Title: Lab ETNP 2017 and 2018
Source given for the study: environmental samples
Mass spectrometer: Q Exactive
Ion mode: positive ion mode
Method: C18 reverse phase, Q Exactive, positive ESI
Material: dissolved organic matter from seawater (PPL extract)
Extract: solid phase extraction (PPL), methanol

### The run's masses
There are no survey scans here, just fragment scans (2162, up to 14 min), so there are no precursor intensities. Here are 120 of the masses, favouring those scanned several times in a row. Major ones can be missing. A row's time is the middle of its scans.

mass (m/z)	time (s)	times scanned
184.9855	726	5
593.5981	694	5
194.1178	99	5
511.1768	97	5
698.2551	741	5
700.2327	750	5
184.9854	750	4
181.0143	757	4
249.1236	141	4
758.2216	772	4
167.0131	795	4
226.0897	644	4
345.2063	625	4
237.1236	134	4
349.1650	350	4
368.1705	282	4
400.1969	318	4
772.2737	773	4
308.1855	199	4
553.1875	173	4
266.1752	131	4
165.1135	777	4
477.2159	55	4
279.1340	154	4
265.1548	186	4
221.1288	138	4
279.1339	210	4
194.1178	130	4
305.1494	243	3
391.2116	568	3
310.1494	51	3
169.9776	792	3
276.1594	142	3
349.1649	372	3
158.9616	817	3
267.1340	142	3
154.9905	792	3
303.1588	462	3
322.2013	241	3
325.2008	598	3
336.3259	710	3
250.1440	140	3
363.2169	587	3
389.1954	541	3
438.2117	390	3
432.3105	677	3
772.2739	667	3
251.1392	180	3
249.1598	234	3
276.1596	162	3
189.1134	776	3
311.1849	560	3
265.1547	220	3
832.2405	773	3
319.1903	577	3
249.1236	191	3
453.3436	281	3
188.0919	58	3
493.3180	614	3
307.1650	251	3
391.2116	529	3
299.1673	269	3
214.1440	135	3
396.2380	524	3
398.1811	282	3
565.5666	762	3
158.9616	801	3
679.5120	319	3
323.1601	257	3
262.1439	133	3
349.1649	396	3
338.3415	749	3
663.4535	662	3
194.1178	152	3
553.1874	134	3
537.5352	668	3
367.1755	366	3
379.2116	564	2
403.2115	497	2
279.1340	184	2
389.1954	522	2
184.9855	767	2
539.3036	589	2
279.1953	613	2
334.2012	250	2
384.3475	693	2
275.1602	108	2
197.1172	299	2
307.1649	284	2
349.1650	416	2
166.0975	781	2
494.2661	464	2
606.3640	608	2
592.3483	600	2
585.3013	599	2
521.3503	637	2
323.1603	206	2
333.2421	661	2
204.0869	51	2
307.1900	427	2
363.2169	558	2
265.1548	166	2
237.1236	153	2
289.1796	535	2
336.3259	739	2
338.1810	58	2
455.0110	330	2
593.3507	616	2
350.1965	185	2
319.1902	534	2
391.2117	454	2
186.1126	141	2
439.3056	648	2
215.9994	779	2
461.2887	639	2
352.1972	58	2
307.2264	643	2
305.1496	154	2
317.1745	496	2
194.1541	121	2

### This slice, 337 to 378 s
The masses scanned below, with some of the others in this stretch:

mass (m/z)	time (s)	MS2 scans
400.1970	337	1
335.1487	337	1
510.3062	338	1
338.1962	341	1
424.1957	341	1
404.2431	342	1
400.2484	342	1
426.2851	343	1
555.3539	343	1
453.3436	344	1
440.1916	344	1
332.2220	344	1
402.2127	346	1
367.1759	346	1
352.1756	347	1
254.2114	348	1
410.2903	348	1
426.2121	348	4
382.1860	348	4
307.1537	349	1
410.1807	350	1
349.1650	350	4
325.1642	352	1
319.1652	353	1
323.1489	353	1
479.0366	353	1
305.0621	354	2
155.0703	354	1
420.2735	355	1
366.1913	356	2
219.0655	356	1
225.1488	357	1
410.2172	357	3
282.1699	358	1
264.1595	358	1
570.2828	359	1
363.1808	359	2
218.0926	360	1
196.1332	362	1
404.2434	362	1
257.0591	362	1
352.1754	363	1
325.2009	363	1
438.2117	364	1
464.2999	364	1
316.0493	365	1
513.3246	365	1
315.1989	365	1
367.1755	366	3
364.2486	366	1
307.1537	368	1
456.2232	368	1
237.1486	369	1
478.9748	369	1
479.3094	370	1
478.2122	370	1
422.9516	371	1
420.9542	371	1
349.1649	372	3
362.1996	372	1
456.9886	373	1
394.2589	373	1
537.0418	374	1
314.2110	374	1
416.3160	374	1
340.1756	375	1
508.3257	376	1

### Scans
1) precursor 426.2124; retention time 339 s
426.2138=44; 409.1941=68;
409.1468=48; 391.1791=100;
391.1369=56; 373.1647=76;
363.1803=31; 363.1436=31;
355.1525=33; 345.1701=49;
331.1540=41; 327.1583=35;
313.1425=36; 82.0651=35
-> The ion is C21H32NO8+. (p = 1.00)

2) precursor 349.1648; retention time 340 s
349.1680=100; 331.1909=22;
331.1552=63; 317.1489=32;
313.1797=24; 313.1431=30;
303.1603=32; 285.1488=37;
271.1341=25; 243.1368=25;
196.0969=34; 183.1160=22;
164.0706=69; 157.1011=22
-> Neutral losses: H2O to 331.1552, 2 H2O to 313.1431, CH2O2 to 303.1603, CH2O2 + H2O to 285.1488. Low-mass fragments fit 157.1011 C12H13+.

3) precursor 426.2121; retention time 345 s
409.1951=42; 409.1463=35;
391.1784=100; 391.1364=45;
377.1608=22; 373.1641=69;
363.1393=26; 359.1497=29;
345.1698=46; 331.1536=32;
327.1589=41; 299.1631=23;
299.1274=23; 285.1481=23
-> Ion C21H32NO8+, likely [M+NH4]+ of C21H28O8; structure open. (p = 0.94)

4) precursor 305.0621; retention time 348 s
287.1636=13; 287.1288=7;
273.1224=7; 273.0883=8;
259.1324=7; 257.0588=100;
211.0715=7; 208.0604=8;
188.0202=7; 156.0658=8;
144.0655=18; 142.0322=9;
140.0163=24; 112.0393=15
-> Neutral losses: CH4S to 257.0588. Low-mass fragments fit 144.0655 C6H10NO3+, 112.0393 C5H6NO2+. Ranked ion formulas (unconfirmed): C11H17N2O4S2+, score 0.18.

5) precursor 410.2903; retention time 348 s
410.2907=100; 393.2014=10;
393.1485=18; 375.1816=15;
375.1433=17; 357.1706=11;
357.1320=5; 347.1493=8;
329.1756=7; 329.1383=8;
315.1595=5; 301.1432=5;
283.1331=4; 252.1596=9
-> Not annotated.

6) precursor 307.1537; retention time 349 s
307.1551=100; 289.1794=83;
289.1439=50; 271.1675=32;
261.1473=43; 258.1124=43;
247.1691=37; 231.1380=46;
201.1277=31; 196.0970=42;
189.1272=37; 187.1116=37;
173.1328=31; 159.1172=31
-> Neutral losses: H2O to 289.1439, CH2O2 to 261.1473. The ion is C17H23O5+. (p = 1.00)

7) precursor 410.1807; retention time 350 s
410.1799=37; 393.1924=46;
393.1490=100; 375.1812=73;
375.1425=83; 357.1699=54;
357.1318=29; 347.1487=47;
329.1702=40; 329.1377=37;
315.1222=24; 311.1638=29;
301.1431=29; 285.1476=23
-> Neutral losses: H2O + NH3 to 375.1425. Ion C20H28NO8+, likely [M+NH4]+ of C20H24O8; structure open. (p = 0.93)

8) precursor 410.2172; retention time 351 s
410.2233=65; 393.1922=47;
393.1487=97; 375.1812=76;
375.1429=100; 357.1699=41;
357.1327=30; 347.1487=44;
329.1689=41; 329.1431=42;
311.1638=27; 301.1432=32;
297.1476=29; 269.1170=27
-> Neutral losses: H2O + NH3 to 375.1812.

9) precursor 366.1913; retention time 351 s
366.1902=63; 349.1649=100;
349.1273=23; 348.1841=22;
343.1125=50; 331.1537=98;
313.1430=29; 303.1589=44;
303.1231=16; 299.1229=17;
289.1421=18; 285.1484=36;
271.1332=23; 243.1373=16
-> Ion C19H28NO6+, likely [M+NH4]+ of C19H24O6; structure open. (p = 0.95)

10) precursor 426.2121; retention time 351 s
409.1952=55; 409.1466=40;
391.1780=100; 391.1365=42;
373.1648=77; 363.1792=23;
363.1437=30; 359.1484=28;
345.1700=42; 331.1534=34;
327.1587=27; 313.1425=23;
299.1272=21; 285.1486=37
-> Ion C21H32NO8+, likely [M+NH4]+ of C21H28O8; structure open. (p = 0.93)

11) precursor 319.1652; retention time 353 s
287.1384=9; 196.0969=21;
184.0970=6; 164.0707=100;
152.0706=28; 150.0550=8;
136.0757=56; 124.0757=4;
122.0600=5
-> Ion C17H23N2O4+, likely [M+H]+ of C17H22N2O4; structure open. (p = 0.92)

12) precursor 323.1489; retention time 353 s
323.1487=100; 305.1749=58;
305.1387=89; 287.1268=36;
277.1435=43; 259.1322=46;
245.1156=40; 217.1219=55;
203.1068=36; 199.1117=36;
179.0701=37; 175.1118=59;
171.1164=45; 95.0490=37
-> Neutral losses: H2O to 305.1387, 2 H2O to 287.1268, CH2O2 to 277.1435, CH2O2 + H2O to 259.1322. Ion C17H23O6+, likely [M+H]+ of C17H22O6; structure open. (p = 0.83)

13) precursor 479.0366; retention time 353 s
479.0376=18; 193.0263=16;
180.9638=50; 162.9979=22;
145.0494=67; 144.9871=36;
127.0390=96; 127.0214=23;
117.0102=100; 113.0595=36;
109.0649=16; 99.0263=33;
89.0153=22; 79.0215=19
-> Low-mass fragments fit 127.0390 C6H7O3+, 109.0649 C7H9O+.

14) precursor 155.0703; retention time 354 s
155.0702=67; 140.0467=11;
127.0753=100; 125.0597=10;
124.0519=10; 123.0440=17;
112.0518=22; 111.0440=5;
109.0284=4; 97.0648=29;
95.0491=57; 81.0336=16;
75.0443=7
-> The ion is C8H11O3+. (p = 1.00)

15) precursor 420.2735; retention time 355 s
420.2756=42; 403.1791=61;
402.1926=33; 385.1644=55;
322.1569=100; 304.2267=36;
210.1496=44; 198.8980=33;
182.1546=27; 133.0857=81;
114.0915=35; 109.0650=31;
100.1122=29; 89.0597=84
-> Low-mass fragments fit 114.0915 C6H12NO+, 109.0650 C7H9O+, 100.1122 C6H14N+, 89.0597 C4H9O2+. Often a marker: 89.0597 (polyethylene glycol unit); isomers are possible. Ranked ion formulas (unconfirmed): C24H38NO5+, score 0.20.

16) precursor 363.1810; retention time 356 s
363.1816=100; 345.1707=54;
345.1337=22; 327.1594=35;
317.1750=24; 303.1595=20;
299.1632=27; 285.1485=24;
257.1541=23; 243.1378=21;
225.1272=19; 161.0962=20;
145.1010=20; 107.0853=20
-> Neutral losses: H2O to 345.1707, 2 H2O to 327.1594, CH2O2 to 317.1750, C2H4O2 to 303.1595. Ion C20H27O6+, likely [M+H]+ of C20H26O6; structure open. (p = 0.89)

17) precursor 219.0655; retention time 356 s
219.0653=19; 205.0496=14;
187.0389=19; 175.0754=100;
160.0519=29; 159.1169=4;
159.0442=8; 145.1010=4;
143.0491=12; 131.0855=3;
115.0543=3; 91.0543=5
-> The ion is C12H11O4+. (p = 1.00)

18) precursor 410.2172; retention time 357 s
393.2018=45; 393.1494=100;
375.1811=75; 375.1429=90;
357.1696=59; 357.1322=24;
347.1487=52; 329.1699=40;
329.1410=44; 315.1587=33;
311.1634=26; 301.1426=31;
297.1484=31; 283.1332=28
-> Neutral losses: H2O + NH3 to 375.1811. Ion C21H32NO7+, likely [M+NH4]+ of C21H28O7; structure open. (p = 0.94)

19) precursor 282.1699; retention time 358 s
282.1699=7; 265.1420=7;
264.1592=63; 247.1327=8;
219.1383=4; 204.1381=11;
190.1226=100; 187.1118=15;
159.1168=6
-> Ion C15H24NO4+, likely [M+H]+ of C15H23NO4; structure open. (p = 0.91)

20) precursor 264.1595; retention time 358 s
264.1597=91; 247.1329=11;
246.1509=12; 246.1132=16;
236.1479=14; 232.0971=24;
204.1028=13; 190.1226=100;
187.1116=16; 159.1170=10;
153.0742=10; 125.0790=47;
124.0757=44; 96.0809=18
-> Neutral losses: NH3 to 247.1329. Ion C15H22NO3+, likely [M+H]+ of C15H21NO3; structure open. (p = 0.76)

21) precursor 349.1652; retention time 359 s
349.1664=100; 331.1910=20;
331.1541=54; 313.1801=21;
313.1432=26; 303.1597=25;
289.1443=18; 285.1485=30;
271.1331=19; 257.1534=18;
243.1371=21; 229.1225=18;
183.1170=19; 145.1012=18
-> Neutral losses: H2O to 331.1541, 2 H2O to 313.1432, CH2O2 to 303.1597, CH2O2 + H2O to 285.1485. Ion C19H25O6+, likely [M+H]+ of C19H24O6; structure open. (p = 0.86)

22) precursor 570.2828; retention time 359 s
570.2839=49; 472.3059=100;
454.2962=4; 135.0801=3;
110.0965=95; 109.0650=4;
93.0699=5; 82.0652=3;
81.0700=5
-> Neutral losses: H3PO4 to 472.3059. Low-mass fragments fit 110.0965 C7H12N+, 93.0699 C7H9+. Ranked ion formulas (unconfirmed): C28H45NO9P+, score 0.50. Top candidate: [M+H]+ of C28H44NO9P.

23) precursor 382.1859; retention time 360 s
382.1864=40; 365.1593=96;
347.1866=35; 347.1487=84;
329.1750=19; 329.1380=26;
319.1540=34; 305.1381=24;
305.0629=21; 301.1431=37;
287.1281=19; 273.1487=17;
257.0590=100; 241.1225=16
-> Neutral losses: NH3 to 365.1593, H2O + NH3 to 347.1487. Ion C19H28NO7+, likely [M+NH4]+ of C19H24O7; structure open. (p = 0.97)

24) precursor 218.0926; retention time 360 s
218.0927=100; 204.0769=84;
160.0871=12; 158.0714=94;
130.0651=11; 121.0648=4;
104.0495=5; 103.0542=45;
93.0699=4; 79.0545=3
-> Ion C11H12N3O2+, likely [M+H]+ of C11H11N3O2; structure open. (p = 0.96). Likely class: Diazanaphthalenes.
Ranked candidates for C11H11N3O2 [M+H]+:
  14% COC(=O)c1nnc2cc(C)c(C)cc2n1 (in silico)
  86% other

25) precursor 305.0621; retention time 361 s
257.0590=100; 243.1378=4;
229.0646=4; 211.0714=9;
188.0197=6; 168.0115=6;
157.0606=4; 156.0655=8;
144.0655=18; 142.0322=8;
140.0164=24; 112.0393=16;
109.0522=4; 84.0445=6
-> The ion is C11H17N2O4S2+. (p = 0.91)

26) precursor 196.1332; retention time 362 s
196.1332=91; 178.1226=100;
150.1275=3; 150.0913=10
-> The ion is C11H18NO2+. (p = 1.00)

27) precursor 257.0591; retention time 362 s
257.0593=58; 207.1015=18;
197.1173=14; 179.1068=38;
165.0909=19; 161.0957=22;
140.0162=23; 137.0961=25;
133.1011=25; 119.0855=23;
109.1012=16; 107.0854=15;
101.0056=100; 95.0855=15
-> Low-mass fragments fit 137.0961 C9H13O+, 119.0855 C9H11+, 109.1012 C8H13+, 107.0854 C8H11+, 95.0855 C7H11+.

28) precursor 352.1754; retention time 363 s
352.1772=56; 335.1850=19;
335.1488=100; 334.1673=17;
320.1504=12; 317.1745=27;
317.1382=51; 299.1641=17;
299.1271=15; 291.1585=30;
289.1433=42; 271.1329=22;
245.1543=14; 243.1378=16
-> Ion C18H26NO6+, likely [M+NH4]+ of C18H22O6; structure open. (p = 0.96)

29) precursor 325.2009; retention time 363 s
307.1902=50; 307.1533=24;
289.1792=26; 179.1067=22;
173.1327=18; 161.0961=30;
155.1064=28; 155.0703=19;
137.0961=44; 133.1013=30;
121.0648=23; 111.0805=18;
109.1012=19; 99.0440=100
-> The ion is C18H29O5+. (p = 0.97)

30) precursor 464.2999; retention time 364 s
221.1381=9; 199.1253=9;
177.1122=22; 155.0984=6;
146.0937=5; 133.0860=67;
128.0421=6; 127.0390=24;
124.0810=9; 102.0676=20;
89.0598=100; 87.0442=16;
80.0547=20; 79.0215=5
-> Low-mass fragments fit 127.0390 C6H7O3+, 89.0598 C4H9O2+, 87.0442 C4H7O2+. Often a marker: 89.0598 (polyethylene glycol unit); isomers are possible. Ranked ion formulas (unconfirmed): C26H42NO6+, score 0.30.

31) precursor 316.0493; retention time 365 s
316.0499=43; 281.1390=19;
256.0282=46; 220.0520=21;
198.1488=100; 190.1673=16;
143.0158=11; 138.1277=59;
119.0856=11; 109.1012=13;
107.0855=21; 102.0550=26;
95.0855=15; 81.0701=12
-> Neutral losses: C2H4O2 to 256.0282. Low-mass fragments fit 109.1012 C8H13+, 107.0855 C8H11+, 102.0550 C4H8NO2+, 95.0855 C7H11+, 81.0701 C6H9+.

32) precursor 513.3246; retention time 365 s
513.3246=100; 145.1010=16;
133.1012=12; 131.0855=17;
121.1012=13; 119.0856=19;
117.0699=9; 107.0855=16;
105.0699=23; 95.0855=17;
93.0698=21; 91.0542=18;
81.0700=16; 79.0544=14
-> Low-mass fragments fit 119.0856 C9H11+, 105.0699 C8H9+, 95.0855 C7H11+, 93.0698 C7H9+, 91.0542 C7H7+. Often a marker: 91.0542 (benzyl or tropylium); isomers are possible. Ranked ion formulas (unconfirmed): C28H49O6S+, score 0.84. Top candidate: [M+H]+ of C28H48O6S.

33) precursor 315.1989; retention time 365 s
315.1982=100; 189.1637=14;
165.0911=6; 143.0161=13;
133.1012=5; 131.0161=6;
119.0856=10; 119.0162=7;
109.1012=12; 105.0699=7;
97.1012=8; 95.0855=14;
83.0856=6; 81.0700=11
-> Low-mass fragments fit 109.1012 C8H13+, 105.0699 C8H9+, 97.1012 C7H13+, 95.0855 C7H11+, 81.0700 C6H9+. Ranked ion formulas (unconfirmed): C17H31O3S+, score 0.50.

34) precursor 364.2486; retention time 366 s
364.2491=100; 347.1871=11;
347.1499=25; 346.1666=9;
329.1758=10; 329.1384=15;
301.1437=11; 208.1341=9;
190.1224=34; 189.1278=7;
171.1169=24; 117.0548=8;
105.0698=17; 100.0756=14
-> Ion formula probably C21H34NO4+. (p = 0.77)

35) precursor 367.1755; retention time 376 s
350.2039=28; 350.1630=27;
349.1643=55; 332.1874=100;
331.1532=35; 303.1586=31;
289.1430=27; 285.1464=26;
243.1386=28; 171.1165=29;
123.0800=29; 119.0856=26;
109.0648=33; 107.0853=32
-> Neutral losses: H2O to 349.1643, 2 H2O to 331.1532, CH2O2 + H2O to 303.1586. Low-mass fragments fit 171.1165 C13H15+, 119.0856 C9H11+, 109.0648 C7H9O+, 107.0853 C8H11+.

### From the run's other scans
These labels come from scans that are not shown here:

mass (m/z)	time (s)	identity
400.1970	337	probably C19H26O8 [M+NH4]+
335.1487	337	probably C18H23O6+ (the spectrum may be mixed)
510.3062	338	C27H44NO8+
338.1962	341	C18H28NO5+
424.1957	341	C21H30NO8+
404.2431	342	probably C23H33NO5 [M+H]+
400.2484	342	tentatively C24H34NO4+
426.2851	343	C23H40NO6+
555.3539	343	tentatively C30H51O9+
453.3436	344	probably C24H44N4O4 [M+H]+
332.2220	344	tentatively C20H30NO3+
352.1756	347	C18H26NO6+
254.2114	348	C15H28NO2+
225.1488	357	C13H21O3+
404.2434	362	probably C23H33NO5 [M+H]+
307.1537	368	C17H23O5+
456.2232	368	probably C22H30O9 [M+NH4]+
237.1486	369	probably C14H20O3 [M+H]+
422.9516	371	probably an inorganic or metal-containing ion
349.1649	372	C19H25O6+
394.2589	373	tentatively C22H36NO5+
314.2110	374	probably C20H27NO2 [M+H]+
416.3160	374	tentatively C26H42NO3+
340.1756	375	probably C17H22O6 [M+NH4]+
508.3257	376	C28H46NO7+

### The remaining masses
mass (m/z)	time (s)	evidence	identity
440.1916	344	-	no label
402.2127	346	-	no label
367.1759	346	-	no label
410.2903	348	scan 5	no label
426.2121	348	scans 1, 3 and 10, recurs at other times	probably C21H28O8 [M+NH4]+ (perhaps background, or a peak's tail)
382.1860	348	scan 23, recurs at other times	probably C19H24O7 [M+NH4]+ (perhaps background, or a peak's tail)
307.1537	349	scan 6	C17H23O5+
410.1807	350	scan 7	probably C20H24O8 [M+NH4]+
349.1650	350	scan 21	probably C19H24O6 [M+H]+
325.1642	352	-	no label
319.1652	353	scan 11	probably C17H22N2O4 [M+H]+
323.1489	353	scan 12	probably C17H22O6 [M+H]+
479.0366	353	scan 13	no label
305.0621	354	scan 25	C11H17N2O4S2+
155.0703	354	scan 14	C8H11O3+
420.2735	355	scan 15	no label
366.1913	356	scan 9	probably C19H24O6 [M+NH4]+
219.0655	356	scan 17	C12H11O4+
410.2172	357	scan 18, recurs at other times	probably C21H28O7 [M+NH4]+ (perhaps background, or a peak's tail)
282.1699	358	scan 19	probably C15H23NO4 [M+H]+
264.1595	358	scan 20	probably C15H21NO3 [M+H]+
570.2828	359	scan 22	no label
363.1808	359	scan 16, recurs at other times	probably C20H26O6 [M+H]+ (perhaps background, or a peak's tail)
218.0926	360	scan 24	probably C11H11N3O2 [M+H]+
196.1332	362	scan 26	C11H18NO2+
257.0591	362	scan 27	no label
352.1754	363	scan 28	probably C18H22O6 [M+NH4]+
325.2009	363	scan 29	C18H29O5+
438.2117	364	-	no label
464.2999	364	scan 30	no label
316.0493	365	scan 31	no label
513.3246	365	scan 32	no label
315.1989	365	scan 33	no label
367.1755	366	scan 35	no label
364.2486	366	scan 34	tentatively C21H34NO4+
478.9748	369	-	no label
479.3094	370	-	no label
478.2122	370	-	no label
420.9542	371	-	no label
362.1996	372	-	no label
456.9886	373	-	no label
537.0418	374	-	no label